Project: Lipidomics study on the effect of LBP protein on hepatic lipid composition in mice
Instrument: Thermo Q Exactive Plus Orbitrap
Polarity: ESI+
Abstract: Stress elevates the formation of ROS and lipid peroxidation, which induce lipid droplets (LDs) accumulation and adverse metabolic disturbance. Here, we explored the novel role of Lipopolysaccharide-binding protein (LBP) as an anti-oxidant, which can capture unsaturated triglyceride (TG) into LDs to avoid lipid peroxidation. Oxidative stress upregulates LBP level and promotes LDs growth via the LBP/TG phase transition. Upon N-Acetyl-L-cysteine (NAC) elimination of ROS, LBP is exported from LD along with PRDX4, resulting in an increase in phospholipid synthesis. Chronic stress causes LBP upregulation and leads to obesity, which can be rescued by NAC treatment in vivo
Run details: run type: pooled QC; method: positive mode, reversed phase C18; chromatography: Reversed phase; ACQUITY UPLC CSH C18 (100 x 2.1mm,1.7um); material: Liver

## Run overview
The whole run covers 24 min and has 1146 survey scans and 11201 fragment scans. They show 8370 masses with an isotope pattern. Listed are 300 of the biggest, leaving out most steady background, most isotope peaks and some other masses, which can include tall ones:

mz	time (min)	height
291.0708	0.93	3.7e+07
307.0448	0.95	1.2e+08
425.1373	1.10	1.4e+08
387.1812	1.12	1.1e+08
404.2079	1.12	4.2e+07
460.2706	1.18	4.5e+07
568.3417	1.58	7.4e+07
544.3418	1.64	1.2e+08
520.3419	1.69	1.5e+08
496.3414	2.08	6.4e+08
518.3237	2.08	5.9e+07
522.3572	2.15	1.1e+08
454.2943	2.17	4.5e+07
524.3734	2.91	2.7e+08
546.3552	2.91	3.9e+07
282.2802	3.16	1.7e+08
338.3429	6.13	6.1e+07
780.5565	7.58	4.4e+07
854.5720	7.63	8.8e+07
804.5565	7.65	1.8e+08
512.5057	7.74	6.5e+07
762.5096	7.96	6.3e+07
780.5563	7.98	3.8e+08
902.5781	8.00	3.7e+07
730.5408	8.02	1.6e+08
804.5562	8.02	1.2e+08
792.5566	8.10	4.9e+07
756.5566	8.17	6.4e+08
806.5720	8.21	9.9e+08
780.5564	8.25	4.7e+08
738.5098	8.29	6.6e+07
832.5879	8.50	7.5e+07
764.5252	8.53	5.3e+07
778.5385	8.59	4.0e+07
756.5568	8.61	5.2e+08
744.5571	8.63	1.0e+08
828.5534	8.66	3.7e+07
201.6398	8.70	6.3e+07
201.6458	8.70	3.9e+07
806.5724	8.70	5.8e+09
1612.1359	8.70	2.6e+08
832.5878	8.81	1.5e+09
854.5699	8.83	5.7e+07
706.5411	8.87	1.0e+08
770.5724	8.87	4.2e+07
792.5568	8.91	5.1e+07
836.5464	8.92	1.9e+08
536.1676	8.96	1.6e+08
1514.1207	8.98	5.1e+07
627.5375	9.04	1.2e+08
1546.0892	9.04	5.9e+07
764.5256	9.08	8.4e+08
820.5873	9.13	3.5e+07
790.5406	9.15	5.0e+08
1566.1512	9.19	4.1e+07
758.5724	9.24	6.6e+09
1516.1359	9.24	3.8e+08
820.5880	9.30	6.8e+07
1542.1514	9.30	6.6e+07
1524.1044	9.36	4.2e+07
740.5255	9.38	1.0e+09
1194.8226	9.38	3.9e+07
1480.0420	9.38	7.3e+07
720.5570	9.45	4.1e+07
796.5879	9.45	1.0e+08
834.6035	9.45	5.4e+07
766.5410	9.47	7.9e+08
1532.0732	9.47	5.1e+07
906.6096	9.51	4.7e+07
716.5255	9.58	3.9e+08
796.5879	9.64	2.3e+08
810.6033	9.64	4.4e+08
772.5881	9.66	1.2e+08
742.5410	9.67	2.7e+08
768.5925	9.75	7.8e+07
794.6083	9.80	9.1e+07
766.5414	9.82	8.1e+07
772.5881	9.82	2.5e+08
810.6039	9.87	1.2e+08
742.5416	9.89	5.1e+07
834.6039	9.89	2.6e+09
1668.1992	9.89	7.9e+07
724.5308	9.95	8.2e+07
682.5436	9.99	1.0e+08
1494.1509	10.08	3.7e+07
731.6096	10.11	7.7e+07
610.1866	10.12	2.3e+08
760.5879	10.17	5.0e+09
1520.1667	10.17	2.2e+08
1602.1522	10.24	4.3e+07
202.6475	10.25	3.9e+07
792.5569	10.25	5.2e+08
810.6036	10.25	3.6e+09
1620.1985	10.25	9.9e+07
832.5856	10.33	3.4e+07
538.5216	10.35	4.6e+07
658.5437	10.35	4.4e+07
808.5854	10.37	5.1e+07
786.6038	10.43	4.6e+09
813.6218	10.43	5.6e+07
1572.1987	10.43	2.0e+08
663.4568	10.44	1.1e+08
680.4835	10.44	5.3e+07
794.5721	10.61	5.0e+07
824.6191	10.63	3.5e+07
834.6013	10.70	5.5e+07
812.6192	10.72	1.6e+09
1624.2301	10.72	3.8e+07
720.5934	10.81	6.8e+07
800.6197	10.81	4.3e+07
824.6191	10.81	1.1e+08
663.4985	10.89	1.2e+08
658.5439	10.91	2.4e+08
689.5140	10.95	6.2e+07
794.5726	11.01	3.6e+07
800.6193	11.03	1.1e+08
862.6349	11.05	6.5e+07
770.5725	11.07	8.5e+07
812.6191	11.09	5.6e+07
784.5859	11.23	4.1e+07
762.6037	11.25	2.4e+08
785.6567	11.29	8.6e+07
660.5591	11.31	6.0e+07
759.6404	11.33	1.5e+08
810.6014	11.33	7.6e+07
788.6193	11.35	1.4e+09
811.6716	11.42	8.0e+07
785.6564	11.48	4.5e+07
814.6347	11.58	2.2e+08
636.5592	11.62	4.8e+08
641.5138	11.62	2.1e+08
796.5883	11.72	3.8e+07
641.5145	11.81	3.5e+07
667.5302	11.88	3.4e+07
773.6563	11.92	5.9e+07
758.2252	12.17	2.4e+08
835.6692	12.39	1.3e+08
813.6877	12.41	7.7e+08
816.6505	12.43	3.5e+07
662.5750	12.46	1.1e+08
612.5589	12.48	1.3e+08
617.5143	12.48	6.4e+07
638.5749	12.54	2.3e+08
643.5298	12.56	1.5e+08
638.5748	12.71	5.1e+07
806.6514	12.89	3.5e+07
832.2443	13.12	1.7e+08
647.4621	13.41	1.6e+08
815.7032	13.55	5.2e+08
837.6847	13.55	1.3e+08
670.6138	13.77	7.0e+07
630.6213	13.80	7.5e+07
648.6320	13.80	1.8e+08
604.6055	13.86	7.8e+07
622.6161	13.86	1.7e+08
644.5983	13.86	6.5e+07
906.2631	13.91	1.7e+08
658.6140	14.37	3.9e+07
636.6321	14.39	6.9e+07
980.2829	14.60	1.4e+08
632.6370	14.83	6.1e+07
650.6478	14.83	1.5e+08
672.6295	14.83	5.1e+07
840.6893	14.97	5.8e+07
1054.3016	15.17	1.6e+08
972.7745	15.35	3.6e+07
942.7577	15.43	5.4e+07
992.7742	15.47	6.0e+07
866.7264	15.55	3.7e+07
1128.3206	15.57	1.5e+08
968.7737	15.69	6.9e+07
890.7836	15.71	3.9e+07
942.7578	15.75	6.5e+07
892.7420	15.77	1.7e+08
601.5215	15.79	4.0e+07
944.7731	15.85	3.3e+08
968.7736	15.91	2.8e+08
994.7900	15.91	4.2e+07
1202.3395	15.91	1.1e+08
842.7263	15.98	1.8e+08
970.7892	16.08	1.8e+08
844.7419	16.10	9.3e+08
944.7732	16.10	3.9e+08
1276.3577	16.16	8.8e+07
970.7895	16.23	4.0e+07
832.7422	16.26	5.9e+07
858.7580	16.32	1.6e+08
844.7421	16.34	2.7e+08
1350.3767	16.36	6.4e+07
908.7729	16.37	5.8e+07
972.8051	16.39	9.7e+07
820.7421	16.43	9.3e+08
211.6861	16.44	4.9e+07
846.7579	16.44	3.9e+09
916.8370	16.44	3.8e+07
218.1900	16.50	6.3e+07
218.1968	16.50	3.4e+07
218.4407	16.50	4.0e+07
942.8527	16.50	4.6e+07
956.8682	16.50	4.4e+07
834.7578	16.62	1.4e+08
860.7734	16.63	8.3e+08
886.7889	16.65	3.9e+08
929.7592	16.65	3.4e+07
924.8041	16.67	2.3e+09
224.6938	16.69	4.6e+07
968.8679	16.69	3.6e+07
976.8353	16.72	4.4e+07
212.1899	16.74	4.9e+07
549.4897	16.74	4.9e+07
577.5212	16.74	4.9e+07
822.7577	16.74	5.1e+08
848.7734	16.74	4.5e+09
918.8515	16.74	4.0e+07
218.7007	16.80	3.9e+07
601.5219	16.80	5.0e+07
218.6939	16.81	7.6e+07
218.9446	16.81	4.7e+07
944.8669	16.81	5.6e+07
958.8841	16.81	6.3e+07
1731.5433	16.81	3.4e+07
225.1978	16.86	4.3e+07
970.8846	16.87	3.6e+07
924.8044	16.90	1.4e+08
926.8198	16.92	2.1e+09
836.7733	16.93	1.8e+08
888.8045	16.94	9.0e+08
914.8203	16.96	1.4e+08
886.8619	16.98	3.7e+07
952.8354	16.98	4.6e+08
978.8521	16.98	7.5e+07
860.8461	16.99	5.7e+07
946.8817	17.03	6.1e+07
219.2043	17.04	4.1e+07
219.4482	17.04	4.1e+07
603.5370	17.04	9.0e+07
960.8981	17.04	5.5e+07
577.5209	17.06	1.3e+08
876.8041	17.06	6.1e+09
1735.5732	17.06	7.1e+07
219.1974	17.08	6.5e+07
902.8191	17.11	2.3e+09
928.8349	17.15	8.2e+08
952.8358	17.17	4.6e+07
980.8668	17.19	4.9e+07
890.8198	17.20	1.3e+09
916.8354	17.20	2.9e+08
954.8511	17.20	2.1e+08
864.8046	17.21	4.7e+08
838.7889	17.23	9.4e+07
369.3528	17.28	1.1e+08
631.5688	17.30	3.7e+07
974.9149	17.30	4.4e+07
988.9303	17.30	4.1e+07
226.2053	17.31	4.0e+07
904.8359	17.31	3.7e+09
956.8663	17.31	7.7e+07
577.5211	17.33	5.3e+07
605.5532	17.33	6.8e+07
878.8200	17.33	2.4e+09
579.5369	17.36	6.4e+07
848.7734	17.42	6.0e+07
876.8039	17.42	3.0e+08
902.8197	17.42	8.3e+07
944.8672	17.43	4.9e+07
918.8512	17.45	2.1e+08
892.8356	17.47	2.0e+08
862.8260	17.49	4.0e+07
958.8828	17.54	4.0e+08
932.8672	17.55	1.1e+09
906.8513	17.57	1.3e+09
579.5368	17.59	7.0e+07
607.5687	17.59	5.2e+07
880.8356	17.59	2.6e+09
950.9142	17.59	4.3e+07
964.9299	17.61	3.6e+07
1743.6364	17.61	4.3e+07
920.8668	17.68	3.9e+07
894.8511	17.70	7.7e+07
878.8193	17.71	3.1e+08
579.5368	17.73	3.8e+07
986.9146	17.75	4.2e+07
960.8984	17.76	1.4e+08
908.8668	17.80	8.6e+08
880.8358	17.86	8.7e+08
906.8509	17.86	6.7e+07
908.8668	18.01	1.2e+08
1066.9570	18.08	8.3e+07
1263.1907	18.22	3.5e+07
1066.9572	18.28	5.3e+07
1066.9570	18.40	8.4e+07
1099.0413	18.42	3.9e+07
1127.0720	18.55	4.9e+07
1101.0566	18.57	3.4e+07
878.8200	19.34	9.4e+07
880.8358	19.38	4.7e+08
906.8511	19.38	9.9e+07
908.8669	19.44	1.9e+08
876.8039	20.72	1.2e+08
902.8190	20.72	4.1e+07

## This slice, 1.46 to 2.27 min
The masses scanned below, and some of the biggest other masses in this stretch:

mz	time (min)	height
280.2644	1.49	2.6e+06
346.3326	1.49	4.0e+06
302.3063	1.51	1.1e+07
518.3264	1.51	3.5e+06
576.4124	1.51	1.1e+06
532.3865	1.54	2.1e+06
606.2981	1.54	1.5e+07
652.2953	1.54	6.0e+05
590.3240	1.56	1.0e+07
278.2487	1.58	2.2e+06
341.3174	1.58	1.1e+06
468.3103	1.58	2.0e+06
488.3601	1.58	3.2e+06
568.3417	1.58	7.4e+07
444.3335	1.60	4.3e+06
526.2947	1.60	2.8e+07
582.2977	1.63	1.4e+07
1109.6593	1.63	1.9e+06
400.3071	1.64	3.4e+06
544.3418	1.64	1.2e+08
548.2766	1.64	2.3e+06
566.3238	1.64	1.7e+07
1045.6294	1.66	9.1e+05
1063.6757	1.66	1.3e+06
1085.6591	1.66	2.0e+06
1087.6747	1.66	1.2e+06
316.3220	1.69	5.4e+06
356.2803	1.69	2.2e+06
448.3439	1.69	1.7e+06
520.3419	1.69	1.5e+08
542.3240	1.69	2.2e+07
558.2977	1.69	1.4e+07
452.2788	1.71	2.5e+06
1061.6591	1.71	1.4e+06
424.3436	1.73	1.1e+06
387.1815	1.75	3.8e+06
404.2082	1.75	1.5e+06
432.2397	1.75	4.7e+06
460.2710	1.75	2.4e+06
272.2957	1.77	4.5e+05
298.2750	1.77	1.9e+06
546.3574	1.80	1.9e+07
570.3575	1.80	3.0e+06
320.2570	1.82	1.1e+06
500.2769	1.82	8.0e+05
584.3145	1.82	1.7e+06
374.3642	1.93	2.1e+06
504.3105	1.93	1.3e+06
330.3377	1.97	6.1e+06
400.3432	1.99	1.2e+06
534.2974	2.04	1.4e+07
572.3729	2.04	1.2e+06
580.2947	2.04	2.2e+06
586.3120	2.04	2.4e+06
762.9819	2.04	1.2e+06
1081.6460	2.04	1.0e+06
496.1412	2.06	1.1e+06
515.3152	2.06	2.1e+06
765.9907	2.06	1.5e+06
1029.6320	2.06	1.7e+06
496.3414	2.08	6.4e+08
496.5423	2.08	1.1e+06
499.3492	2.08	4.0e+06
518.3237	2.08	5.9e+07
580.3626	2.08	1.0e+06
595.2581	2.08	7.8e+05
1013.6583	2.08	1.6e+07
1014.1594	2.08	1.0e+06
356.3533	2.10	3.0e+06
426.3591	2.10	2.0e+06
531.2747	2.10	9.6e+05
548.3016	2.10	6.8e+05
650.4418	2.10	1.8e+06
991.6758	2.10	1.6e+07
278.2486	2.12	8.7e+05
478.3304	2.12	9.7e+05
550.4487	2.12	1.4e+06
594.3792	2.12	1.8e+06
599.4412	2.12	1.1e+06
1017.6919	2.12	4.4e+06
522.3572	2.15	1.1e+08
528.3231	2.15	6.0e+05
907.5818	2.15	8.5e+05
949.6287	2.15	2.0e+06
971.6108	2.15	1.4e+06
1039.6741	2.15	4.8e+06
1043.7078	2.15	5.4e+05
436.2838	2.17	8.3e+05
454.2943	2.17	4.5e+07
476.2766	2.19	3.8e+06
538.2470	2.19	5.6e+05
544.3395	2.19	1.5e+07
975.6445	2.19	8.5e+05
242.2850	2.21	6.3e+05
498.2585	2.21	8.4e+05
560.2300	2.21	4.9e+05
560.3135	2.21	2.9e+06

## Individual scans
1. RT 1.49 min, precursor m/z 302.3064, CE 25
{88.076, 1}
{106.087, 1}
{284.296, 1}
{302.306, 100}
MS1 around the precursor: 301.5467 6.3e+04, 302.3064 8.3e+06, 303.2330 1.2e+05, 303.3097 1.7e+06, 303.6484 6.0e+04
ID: The ion is C18H40NO2+. Estimated probability 1.00.
Annotated peaks: m/z 284.296 C18H38NO+ (loss of H2O) | m/z 302.306 C18H40NO2+ (precursor)

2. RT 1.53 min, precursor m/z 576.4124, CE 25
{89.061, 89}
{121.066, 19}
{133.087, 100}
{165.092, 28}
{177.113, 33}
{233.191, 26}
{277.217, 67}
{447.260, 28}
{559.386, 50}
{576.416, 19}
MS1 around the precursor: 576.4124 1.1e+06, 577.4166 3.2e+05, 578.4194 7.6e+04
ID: The ion is C30H58NO9+. Estimated probability 1.00.
Annotated peaks: m/z 89.061 C4H9O2+ | m/z 121.066 C8H9O+ | m/z 133.087 C6H13O3+ | m/z 165.092 C10H13O2+ | m/z 177.113 C8H17O4+ | m/z 233.191 C16H25O+ | m/z 277.217 C18H29O2+ | m/z 559.386 C30H55O9+ (loss of NH3) | m/z 576.416 C30H58NO9+ (precursor)

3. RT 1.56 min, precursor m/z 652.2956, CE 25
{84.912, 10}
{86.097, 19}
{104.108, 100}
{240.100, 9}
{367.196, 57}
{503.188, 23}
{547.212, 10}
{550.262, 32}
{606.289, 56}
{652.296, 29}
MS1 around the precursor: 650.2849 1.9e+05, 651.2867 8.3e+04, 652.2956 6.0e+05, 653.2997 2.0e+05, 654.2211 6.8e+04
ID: By mass alone: 104.108 C5H14NO+, 86.097 C5H12N+. Often a marker: 104.108 (choline); isomers are possible.

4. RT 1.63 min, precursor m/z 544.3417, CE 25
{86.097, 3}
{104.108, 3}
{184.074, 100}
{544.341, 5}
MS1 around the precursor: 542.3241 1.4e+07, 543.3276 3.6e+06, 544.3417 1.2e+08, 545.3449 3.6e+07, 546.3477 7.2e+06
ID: Lipid: LPC 20:4 (C28H50NO7P, [M+H]+). Double-bond position and branching are not determined.
Annotated peaks: m/z 184.074 C5H15NO4P+ | m/z 544.341 C28H51NO7P+ (precursor)

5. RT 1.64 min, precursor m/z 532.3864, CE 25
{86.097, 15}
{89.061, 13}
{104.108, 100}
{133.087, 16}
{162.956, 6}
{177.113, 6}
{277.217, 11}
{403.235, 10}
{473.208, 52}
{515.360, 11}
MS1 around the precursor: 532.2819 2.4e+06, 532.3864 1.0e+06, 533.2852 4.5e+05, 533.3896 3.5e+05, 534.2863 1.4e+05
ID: The ion is C28H54NO8+. Estimated probability 0.93.
Annotated peaks: m/z 403.235 C20H35O8+ | m/z 515.360 C28H51O8+ (loss of NH3)

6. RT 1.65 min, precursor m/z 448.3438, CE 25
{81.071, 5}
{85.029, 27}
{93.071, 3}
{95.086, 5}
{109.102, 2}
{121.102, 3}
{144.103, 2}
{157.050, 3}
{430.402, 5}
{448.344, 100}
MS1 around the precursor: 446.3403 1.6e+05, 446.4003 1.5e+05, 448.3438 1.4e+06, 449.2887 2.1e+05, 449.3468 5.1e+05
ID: Lipid: CAR 20:4 (C27H45NO4, [M+H]+).
Annotated peaks: m/z 81.071 C6H9+ | m/z 85.029 C4H5O2+ | m/z 93.071 C7H9+ | m/z 95.086 C7H11+ | m/z 109.102 C8H13+ | m/z 121.102 C9H13+ | m/z 144.103 C7H14NO2+ | m/z 157.050 C7H9O4+ | m/z 448.344 C27H46NO4+ (precursor)

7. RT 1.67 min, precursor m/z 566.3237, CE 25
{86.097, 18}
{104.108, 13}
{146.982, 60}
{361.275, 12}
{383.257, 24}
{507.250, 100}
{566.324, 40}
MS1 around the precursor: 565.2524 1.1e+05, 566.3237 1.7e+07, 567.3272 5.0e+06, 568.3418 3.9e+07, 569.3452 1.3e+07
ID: Comes out with scan 4, and together they fit one molecule, C28H50NO7P, as [M+H]+ there and [M+Na]+ here. That would make the ion C28H50NNaO7P+.
Annotated peaks: m/z 86.097 C5H12N+ | m/z 104.108 C5H14NO+ | m/z 146.982 C2H5NaO4P+ | m/z 507.250 C25H41NaO7P+ (loss of C3H9N) | m/z 566.324 C28H50NNaO7P+ (precursor)

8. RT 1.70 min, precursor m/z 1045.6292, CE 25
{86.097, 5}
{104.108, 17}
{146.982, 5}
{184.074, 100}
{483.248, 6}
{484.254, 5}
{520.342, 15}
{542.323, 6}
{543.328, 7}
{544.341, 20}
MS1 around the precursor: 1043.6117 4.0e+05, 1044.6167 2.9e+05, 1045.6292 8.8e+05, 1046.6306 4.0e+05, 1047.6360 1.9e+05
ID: By mass alone: 104.108 C5H14NO+, 86.097 C5H12N+. Often a marker: 104.108 (choline); isomers are possible.

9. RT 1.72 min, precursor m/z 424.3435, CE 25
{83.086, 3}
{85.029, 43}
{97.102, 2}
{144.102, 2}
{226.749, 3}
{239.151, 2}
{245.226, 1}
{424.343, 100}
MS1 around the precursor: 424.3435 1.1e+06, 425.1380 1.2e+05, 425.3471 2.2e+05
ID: The ion is C25H46NO4+. Estimated probability 1.00.
Annotated peaks: m/z 83.086 C6H11+ | m/z 85.029 C4H5O2+ | m/z 97.102 C7H13+ | m/z 424.343 C25H46NO4+ (precursor)

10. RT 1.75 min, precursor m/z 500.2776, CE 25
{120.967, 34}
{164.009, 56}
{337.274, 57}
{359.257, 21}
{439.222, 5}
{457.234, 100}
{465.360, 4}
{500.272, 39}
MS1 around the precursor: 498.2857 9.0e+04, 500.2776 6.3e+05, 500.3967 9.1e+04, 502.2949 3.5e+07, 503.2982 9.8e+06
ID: [M+Na]+ of LPE 18:2, C23H44NO7P. Estimated probability 0.96.
Annotated peaks: m/z 164.009 C2H8NNaO4P+ | m/z 337.274 C19H38NaO3+ | m/z 359.257 C21H36NaO3+ | m/z 457.234 C21H39NaO7P+ (loss of C2H5N)

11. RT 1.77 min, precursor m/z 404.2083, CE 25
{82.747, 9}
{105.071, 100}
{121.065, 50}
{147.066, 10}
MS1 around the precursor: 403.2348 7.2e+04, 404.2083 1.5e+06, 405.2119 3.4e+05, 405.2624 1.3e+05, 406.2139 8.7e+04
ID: Likely formula C22H26O6 ([M+NH4]+, ion C22H30NO6+). Estimated probability 0.95.
Annotated peaks: m/z 105.071 C8H9+ | m/z 121.065 C8H9O+ | m/z 147.066 C6H11O4+
Possible structures for C22H26O6 [M+NH4]+ (probability): Cc1ccc(C2OC3COC(c4ccc(C)cc4)OC3C(C(O)CO)O2)cc1, p=0.47 | Cc1ccc(C2OCC(C(O)C(O)C3COC(c4ccc(C)cc4)O3)O2)cc1, p=0.09 | Cc1ccccc1C1OC2COC(c3ccccc3C)OC2C(C(O)CO)O1, p=0.04 | Cc1ccc(C2OCC(C3OC(c4ccc(C)cc4)OC3C(O)CO)O2)cc1, p=0.03 | something else, p=0.37

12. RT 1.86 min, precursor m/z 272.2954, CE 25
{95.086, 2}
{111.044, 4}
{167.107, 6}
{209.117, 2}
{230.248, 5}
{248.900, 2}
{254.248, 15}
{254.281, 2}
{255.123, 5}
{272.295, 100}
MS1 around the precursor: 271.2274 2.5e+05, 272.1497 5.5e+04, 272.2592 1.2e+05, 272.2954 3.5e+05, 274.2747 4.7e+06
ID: Mass differences fit C3H6 to 230.248.

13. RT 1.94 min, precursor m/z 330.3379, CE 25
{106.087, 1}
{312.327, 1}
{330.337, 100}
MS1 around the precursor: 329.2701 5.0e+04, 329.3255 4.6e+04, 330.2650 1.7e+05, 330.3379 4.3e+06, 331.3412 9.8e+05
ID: The ion is C20H44NO2+. Estimated probability 1.00.
Annotated peaks: m/z 312.327 C20H42NO+ (loss of H2O) | m/z 330.337 C20H44NO2+ (precursor)

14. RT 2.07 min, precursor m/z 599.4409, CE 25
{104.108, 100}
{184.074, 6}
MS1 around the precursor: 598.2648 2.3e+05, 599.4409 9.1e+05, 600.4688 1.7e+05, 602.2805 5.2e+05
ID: Ion formula probably C29H64N2O8P+. Estimated probability 0.65.
Annotated peaks: m/z 104.108 C5H14NO+ | m/z 184.074 C5H15NO4P+
Possible structures for C29H60NO8P [M+NH4]+ (probability): CCCCCCCCCCCCCCCCOCC(COP(=O)([O-])OCC[N+](C)(C)C)OCCCCC(=O)O, p=0.17 | CCCCCCCCCCCCCCCCC(O)C(COP(=O)([O-])OCC[N+](C)(C)C)OCCCCC(=O)O, p=0.07 | CCCCCCCCCCCCCCCCCCCCC(=O)OCC(COP(=O)([O-])OCC[N+](C)(C)C)OO (in silico), p=0.03 | something else, p=0.73

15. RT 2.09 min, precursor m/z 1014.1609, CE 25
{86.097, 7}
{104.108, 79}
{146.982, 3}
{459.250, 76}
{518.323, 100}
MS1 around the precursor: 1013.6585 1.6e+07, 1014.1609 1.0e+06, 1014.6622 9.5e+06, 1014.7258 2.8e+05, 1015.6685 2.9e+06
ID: By mass alone: 104.108 C5H14NO+, 86.097 C5H12N+. Often a marker: 104.108 (choline); isomers are possible.

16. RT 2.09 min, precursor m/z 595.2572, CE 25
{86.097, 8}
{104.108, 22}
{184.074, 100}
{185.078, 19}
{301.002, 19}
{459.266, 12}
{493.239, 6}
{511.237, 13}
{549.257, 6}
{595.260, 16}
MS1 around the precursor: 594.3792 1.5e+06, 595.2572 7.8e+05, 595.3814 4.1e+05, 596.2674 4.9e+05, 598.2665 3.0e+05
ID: By mass alone: 104.108 C5H14NO+, 86.097 C5H12N+. Often a marker: 104.108 (choline); isomers are possible.

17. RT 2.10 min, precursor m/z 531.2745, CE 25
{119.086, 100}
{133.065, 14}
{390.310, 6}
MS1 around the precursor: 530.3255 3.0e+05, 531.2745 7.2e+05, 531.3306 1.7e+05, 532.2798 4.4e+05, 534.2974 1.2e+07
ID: By mass alone: 119.086 C9H11+.

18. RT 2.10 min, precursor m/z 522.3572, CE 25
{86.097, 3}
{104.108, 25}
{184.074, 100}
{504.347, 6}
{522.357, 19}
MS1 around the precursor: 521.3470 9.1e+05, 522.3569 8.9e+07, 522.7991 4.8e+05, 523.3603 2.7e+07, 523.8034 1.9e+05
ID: lysophosphatidylcholine; LPC 18:1; C26H52NO7P; [M+H]+.
Annotated peaks: m/z 104.108 C5H14NO+ | m/z 184.074 C5H15NO4P+ | m/z 504.347 C26H51NO6P+ (loss of H2O) | m/z 522.357 C26H53NO7P+ (precursor)

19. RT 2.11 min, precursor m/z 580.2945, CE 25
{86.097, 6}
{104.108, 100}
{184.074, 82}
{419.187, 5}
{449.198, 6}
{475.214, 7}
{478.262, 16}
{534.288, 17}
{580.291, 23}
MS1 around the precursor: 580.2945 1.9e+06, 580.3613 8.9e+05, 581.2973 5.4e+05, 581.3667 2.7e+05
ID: By mass alone: 104.108 C5H14NO+, 86.097 C5H12N+. Often a marker: 104.108 (choline); isomers are possible. Ranked ion formulas (unconfirmed): C33H42NO8+ 0.22.

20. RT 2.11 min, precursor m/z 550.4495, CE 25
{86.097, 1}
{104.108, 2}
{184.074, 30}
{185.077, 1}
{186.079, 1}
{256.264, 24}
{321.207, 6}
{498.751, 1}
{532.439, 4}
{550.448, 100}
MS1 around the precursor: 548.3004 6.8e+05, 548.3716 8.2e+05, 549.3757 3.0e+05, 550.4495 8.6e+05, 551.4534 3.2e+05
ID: Mass differences fit H2O to 532.439. By mass alone: 104.108 C5H14NO+.

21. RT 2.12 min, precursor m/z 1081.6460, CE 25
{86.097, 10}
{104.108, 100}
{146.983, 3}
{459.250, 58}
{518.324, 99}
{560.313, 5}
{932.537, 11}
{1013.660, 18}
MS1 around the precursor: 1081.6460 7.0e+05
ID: By mass alone: 104.108 C5H14NO+, 86.097 C5H12N+. Often a marker: 104.108 (choline); isomers are possible.

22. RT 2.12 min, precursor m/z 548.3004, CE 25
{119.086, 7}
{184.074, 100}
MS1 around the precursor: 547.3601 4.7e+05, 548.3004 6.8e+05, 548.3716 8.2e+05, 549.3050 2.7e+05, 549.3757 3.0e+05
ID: Ion formula probably C24H48NNaO9P+. Another ion of the same compound would help confirm this. Estimated probability 0.58. The spectrum may be mixed.
Annotated peaks: m/z 119.086 C9H11+

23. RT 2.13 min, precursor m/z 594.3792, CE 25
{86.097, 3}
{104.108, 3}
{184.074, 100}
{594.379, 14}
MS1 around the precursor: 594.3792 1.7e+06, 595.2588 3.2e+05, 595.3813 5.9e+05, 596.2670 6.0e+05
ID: A weak lead: PC 21:1;O, C29H56NO9P, [M+H]+. Estimated probability 0.54.
Annotated peaks: m/z 184.074 C5H15NO4P+ | m/z 594.379 C29H57NO9P+ (precursor)

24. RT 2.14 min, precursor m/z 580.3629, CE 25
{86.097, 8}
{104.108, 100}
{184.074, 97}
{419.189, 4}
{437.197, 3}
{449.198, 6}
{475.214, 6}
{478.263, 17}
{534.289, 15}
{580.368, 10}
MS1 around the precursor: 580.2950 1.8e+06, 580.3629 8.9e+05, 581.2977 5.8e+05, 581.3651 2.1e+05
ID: Likely formula C28H54NO9P ([M+H]+, ion C28H55NO9P+). This scan alone may not settle the call. Estimated probability 0.87. The spectrum may be mixed.
Annotated peaks: m/z 86.097 C5H12N+ | m/z 104.108 C5H14NO+ | m/z 184.074 C5H15NO4P+ | m/z 580.368 C28H55NO9P+ (precursor)

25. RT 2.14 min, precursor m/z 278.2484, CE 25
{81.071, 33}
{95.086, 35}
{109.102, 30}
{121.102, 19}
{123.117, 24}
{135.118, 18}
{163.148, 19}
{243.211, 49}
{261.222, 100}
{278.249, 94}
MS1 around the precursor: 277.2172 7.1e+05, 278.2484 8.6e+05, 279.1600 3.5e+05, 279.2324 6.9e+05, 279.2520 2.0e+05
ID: The ion is C18H32NO+. Estimated probability 0.96.
Annotated peaks: m/z 81.071 C6H9+ | m/z 95.086 C7H11+ | m/z 109.102 C8H13+ | m/z 121.102 C9H13+ | m/z 123.117 C9H15+ | m/z 135.118 C10H15+ | m/z 278.249 C18H32NO+ (precursor)

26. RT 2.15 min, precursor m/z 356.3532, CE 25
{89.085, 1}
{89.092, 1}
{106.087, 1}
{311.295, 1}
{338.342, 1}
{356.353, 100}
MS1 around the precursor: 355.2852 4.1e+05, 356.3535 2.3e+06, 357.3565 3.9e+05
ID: The ion is C22H46NO2+. This scan alone may not settle the call.

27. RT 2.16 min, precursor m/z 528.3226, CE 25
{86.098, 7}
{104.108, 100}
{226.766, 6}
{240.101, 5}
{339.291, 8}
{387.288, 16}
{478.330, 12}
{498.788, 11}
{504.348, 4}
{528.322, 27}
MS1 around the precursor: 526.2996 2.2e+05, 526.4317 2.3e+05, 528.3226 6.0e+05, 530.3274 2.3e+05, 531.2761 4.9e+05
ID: By mass alone: 104.108 C5H14NO+, 86.098 C5H12N+. Often a marker: 104.108 (choline); isomers are possible.

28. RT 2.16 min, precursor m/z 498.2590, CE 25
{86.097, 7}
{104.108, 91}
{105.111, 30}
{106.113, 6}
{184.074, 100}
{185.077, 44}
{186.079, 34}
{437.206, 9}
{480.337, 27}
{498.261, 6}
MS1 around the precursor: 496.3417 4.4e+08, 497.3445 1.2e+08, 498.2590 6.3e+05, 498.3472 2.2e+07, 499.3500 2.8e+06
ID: By mass alone: 104.108 C5H14NO+, 86.097 C5H12N+. Often a marker: 104.108 (choline); isomers are possible. The spectrum may be mixed.

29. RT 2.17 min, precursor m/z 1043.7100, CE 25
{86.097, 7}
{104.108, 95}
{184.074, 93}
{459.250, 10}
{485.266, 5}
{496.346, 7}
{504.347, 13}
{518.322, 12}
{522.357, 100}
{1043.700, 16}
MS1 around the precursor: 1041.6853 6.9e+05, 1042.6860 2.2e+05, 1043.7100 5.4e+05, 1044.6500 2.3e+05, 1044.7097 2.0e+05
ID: Elutes with scan 18, and together they fit one molecule, C26H52NO7P, as [M+H]+ there and [2M+H]+ here. That would make the ion C52H105N2O14P2+.
Annotated peaks: m/z 86.097 C5H12N+ | m/z 104.108 C5H14NO+ | m/z 184.074 C5H15NO4P+ | m/z 504.347 C26H51NO6P+ | m/z 1043.700 C52H105N2O14P2+ (precursor)

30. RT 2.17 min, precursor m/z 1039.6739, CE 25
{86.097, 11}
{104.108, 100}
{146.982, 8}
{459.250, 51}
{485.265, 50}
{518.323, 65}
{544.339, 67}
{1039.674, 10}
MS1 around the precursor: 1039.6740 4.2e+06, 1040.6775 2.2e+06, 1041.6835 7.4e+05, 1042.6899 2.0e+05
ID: Probably LPC 18:2, C26H50NO7P, as [2M+H]+. Another ion of the same compound would help confirm this. Estimated probability 0.83.
Annotated peaks: m/z 86.097 C5H12N+ | m/z 104.108 C5H14NO+ | m/z 1039.674 C52H101N2O14P2+ (precursor)

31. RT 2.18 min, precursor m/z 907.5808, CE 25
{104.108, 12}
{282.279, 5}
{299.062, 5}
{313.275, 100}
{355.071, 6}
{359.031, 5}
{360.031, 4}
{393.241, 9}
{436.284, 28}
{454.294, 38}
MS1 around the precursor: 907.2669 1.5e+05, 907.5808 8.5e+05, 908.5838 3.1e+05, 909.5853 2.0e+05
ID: The ion is C42H89N2O14P2+.

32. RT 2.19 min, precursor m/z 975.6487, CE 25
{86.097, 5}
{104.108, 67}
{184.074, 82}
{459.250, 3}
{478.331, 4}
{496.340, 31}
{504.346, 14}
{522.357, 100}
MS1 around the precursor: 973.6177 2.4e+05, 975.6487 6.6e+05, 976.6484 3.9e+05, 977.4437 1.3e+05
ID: By mass alone: 104.108 C5H14NO+, 86.097 C5H12N+. Often a marker: 104.108 (choline); isomers are possible.

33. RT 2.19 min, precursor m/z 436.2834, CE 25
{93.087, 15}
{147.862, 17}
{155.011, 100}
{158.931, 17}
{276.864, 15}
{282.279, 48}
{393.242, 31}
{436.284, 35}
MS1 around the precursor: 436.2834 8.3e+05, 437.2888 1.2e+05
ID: Appears at about the same time as scan 31, whose fragments include this mass, so it may be a piece broken off in the ion source. From this scan alone: Ion formula probably C21H43NO6P+. Estimated probability 0.68.
Annotated peaks: m/z 155.011 C3H8O5P+ | m/z 393.242 C19H38O6P+ (loss of C2H5N) | m/z 436.284 C21H43NO6P+ (precursor)

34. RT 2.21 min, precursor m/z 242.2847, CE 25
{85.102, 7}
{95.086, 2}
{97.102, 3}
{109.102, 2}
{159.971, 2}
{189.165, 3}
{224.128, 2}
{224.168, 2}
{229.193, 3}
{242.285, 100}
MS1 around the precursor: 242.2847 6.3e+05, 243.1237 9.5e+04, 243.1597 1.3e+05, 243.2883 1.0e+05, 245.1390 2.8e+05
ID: The ion is C16H36N+.

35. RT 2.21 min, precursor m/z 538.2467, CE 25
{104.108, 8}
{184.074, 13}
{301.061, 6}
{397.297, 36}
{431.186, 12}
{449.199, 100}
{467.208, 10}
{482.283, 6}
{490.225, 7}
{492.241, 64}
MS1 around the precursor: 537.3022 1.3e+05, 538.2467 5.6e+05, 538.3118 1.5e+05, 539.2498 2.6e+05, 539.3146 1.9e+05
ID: Mass differences fit CH2O2 to 492.241. By mass alone: 104.108 C5H14NO+.

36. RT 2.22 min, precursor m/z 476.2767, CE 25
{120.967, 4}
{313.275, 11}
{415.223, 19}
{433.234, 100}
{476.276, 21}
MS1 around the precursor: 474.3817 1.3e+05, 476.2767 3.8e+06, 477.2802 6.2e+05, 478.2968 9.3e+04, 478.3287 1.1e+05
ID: A weak lead: LPE 16:0, C21H44NO7P, [M+Na]+.

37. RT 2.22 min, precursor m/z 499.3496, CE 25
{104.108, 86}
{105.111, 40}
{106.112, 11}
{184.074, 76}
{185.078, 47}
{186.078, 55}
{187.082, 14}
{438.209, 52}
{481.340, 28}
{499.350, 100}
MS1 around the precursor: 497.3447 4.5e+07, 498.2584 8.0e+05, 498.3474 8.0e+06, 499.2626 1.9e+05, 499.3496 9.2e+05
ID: Mass differences fit H2O to 481.340. By mass alone: 104.108 C5H14NO+. Often a marker: 104.108 (choline); isomers are possible.

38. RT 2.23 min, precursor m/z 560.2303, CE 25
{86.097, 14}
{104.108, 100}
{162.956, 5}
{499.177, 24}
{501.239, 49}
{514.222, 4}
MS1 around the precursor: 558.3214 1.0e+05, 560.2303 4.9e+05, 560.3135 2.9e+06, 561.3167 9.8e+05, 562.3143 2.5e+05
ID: By mass alone: 104.108 C5H14NO+, 86.097 C5H12N+. Often a marker: 104.108 (choline); isomers are possible. The spectrum may be mixed.

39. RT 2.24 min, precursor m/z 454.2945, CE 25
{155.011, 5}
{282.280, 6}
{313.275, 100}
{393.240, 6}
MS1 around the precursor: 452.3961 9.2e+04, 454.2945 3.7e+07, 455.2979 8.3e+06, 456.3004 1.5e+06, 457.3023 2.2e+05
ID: Appears at about the same time as scan 36, and the two masses fit one molecule, C21H44NO7P, as [M+Na]+ there and [M+H]+ here. Level 3: LPE 16:0 | C21H44NO7P | [M+H]+.
Annotated peaks: m/z 155.011 C3H8O5P+

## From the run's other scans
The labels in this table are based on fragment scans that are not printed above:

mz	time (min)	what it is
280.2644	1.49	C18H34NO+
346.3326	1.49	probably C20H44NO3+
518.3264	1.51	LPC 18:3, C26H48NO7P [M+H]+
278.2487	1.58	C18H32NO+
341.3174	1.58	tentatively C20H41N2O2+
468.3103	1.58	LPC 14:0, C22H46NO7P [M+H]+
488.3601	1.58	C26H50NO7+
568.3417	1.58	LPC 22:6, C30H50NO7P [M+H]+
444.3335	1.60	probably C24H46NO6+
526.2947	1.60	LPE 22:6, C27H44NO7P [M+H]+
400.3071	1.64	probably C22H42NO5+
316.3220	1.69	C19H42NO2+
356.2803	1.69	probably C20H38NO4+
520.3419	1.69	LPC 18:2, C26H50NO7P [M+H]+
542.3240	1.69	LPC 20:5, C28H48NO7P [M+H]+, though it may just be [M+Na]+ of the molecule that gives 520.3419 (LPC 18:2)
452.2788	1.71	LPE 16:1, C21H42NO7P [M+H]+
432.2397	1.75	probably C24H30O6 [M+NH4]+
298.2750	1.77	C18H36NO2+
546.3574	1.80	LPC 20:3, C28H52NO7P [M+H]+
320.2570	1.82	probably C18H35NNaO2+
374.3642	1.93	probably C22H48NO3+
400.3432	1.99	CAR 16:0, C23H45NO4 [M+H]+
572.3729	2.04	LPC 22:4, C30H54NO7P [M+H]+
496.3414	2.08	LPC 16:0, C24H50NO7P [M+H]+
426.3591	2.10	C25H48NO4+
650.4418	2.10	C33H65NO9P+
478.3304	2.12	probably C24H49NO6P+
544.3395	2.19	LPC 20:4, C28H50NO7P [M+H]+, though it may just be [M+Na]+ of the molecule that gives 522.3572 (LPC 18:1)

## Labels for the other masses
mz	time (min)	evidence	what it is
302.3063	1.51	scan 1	C18H40NO2+
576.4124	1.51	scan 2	C30H58NO9+
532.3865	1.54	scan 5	C28H54NO8+
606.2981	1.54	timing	probably [M+K]+ of the molecule that gives 568.3417 (LPC 22:6)
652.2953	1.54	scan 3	no label
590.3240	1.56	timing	probably [M+Na]+ of the molecule that gives 568.3417 (LPC 22:6)
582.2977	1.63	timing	probably [M+K]+ of the molecule that gives 544.3418 (LPC 20:4)
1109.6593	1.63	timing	probably [2M+Na]+ of the molecule that gives 544.3418 (LPC 20:4)
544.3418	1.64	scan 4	LPC 20:4, C28H50NO7P [M+H]+
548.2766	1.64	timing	probably [M+Na]+ of the molecule that gives 526.2947 (LPE 22:6)
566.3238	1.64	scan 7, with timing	probably [M+Na]+ of the molecule that gives 544.3418 (LPC 20:4)
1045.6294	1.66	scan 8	no label
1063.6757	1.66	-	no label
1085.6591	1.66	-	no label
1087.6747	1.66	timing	probably [2M+H]+ of the molecule that gives 544.3418 (LPC 20:4)
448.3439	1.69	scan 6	CAR 20:4, C27H45NO4 [M+H]+
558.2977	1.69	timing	probably [M+K]+ of the molecule that gives 520.3419 (LPC 18:2)
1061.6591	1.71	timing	probably [2M+Na]+ of the molecule that gives 520.3419 (LPC 18:2)
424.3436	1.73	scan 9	C25H46NO4+
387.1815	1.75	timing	probably [M+H]+ of the molecule that gives 404.2082 (C22H26O6)
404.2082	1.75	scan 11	probably C22H26O6 [M+NH4]+
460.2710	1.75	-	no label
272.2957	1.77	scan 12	no label
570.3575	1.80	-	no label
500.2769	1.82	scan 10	LPE 18:2, C23H44NO7P [M+Na]+
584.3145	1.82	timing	probably [M+K]+ of the molecule that gives 546.3574 (LPC 20:3)
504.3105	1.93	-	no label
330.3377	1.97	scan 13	C20H44NO2+
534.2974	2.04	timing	probably [M+K]+ of the molecule that gives 496.3414 (LPC 16:0)
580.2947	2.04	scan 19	no label
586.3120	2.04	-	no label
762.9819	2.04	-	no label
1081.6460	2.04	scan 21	no label
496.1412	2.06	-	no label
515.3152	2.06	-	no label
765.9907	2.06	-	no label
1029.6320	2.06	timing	probably [2M+K]+ of the molecule that gives 496.3414 (LPC 16:0)
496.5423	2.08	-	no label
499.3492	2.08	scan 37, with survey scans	probably an isotope peak of 496.3414
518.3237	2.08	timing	probably [M+Na]+ of the molecule that gives 496.3414 (LPC 16:0)
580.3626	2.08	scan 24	probably C28H54NO9P [M+H]+ (the spectrum may be mixed)
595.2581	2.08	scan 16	no label
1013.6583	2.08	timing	probably [2M+Na]+ of the molecule that gives 496.3414 (LPC 16:0)
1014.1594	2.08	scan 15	no label
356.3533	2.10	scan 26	probably C22H46NO2+
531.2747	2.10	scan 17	no label
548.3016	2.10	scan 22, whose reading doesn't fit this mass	no label
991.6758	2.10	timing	probably [2M+H]+ of the molecule that gives 496.3414 (LPC 16:0)
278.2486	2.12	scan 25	C18H32NO+
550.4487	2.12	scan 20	no label
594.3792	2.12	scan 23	tentatively PC 21:1;O, C29H56NO9P [M+H]+
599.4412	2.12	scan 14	tentatively C29H64N2O8P+
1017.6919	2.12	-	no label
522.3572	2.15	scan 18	LPC 18:1, C26H52NO7P [M+H]+
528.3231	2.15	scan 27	no label
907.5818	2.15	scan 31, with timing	probably [2M+H]+ of the molecule that gives 454.2943 (LPE 16:0)
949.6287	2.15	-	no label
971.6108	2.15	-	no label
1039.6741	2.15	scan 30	likely LPC 18:2, C26H50NO7P [2M+H]+
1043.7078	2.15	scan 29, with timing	probably [2M+H]+ of the molecule that gives 522.3572 (LPC 18:1)
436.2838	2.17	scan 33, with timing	probably [M+H-H2O]+ of the molecule that gives 454.2943 (LPE 16:0)
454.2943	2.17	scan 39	LPE 16:0, C21H44NO7P [M+H]+
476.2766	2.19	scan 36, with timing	probably [M+Na]+ of the molecule that gives 454.2943 (LPE 16:0)
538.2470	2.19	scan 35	no label
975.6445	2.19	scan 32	no label
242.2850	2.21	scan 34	probably C16H36N+
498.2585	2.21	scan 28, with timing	probably [M+2Na-H]+ of the molecule that gives 454.2943 (LPE 16:0)
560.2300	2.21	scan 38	no label
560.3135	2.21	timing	probably [M+K]+ of the molecule that gives 522.3572 (LPC 18:1)

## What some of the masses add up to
- At 1.58 min, 3 masses probably come from one molecule, LPC 22:6 (C30H50NO7P): 568.3417 [M+H]+, 590.3240 [M+Na]+ and 606.2981 [M+K]+.
- At 1.60 min, 2 masses probably come from one molecule, LPE 22:6 (C27H44NO7P): 526.2947 [M+H]+ and 548.2766 [M+Na]+.
- At 1.64 min, 5 masses probably come from one molecule, LPC 20:4 (C28H50NO7P): 544.3418 [M+H]+, 566.3238 [M+Na]+, 582.2977 [M+K]+, 1087.6747 [2M+H]+ and 1109.6593 [2M+Na]+.
- At 1.69 min, 3 masses probably come from one molecule, LPC 18:2 (C26H50NO7P): 520.3419 [M+H]+, 558.2977 [M+K]+ and 1061.6591 [2M+Na]+.
- At 1.75 min, 2 masses probably come from one molecule, C22H26O6: 404.2082 [M+NH4]+ and 387.1815 [M+H]+.
- At 1.80 min, 2 masses probably come from one molecule, LPC 20:3 (C28H52NO7P): 546.3574 [M+H]+ and 584.3145 [M+K]+.
- At 2.08 min, 6 masses probably come from one molecule, LPC 16:0 (C24H50NO7P): 496.3414 [M+H]+, 518.3237 [M+Na]+, 534.2974 [M+K]+, 991.6758 [2M+H]+, 1013.6583 [2M+Na]+ and 1029.6320 [2M+K]+.
- At 2.15 min, 3 masses probably come from one molecule, LPC 18:1 (C26H52NO7P): 522.3572 [M+H]+, 560.3135 [M+K]+ and 1043.7078 [2M+H]+.
- At 2.17 min, 5 masses probably come from one molecule, LPE 16:0 (C21H44NO7P): 454.2943 [M+H]+, 476.2766 [M+Na]+, 436.2838 [M+H-H2O]+, 498.2585 [M+2Na-H]+ and 907.5818 [2M+H]+.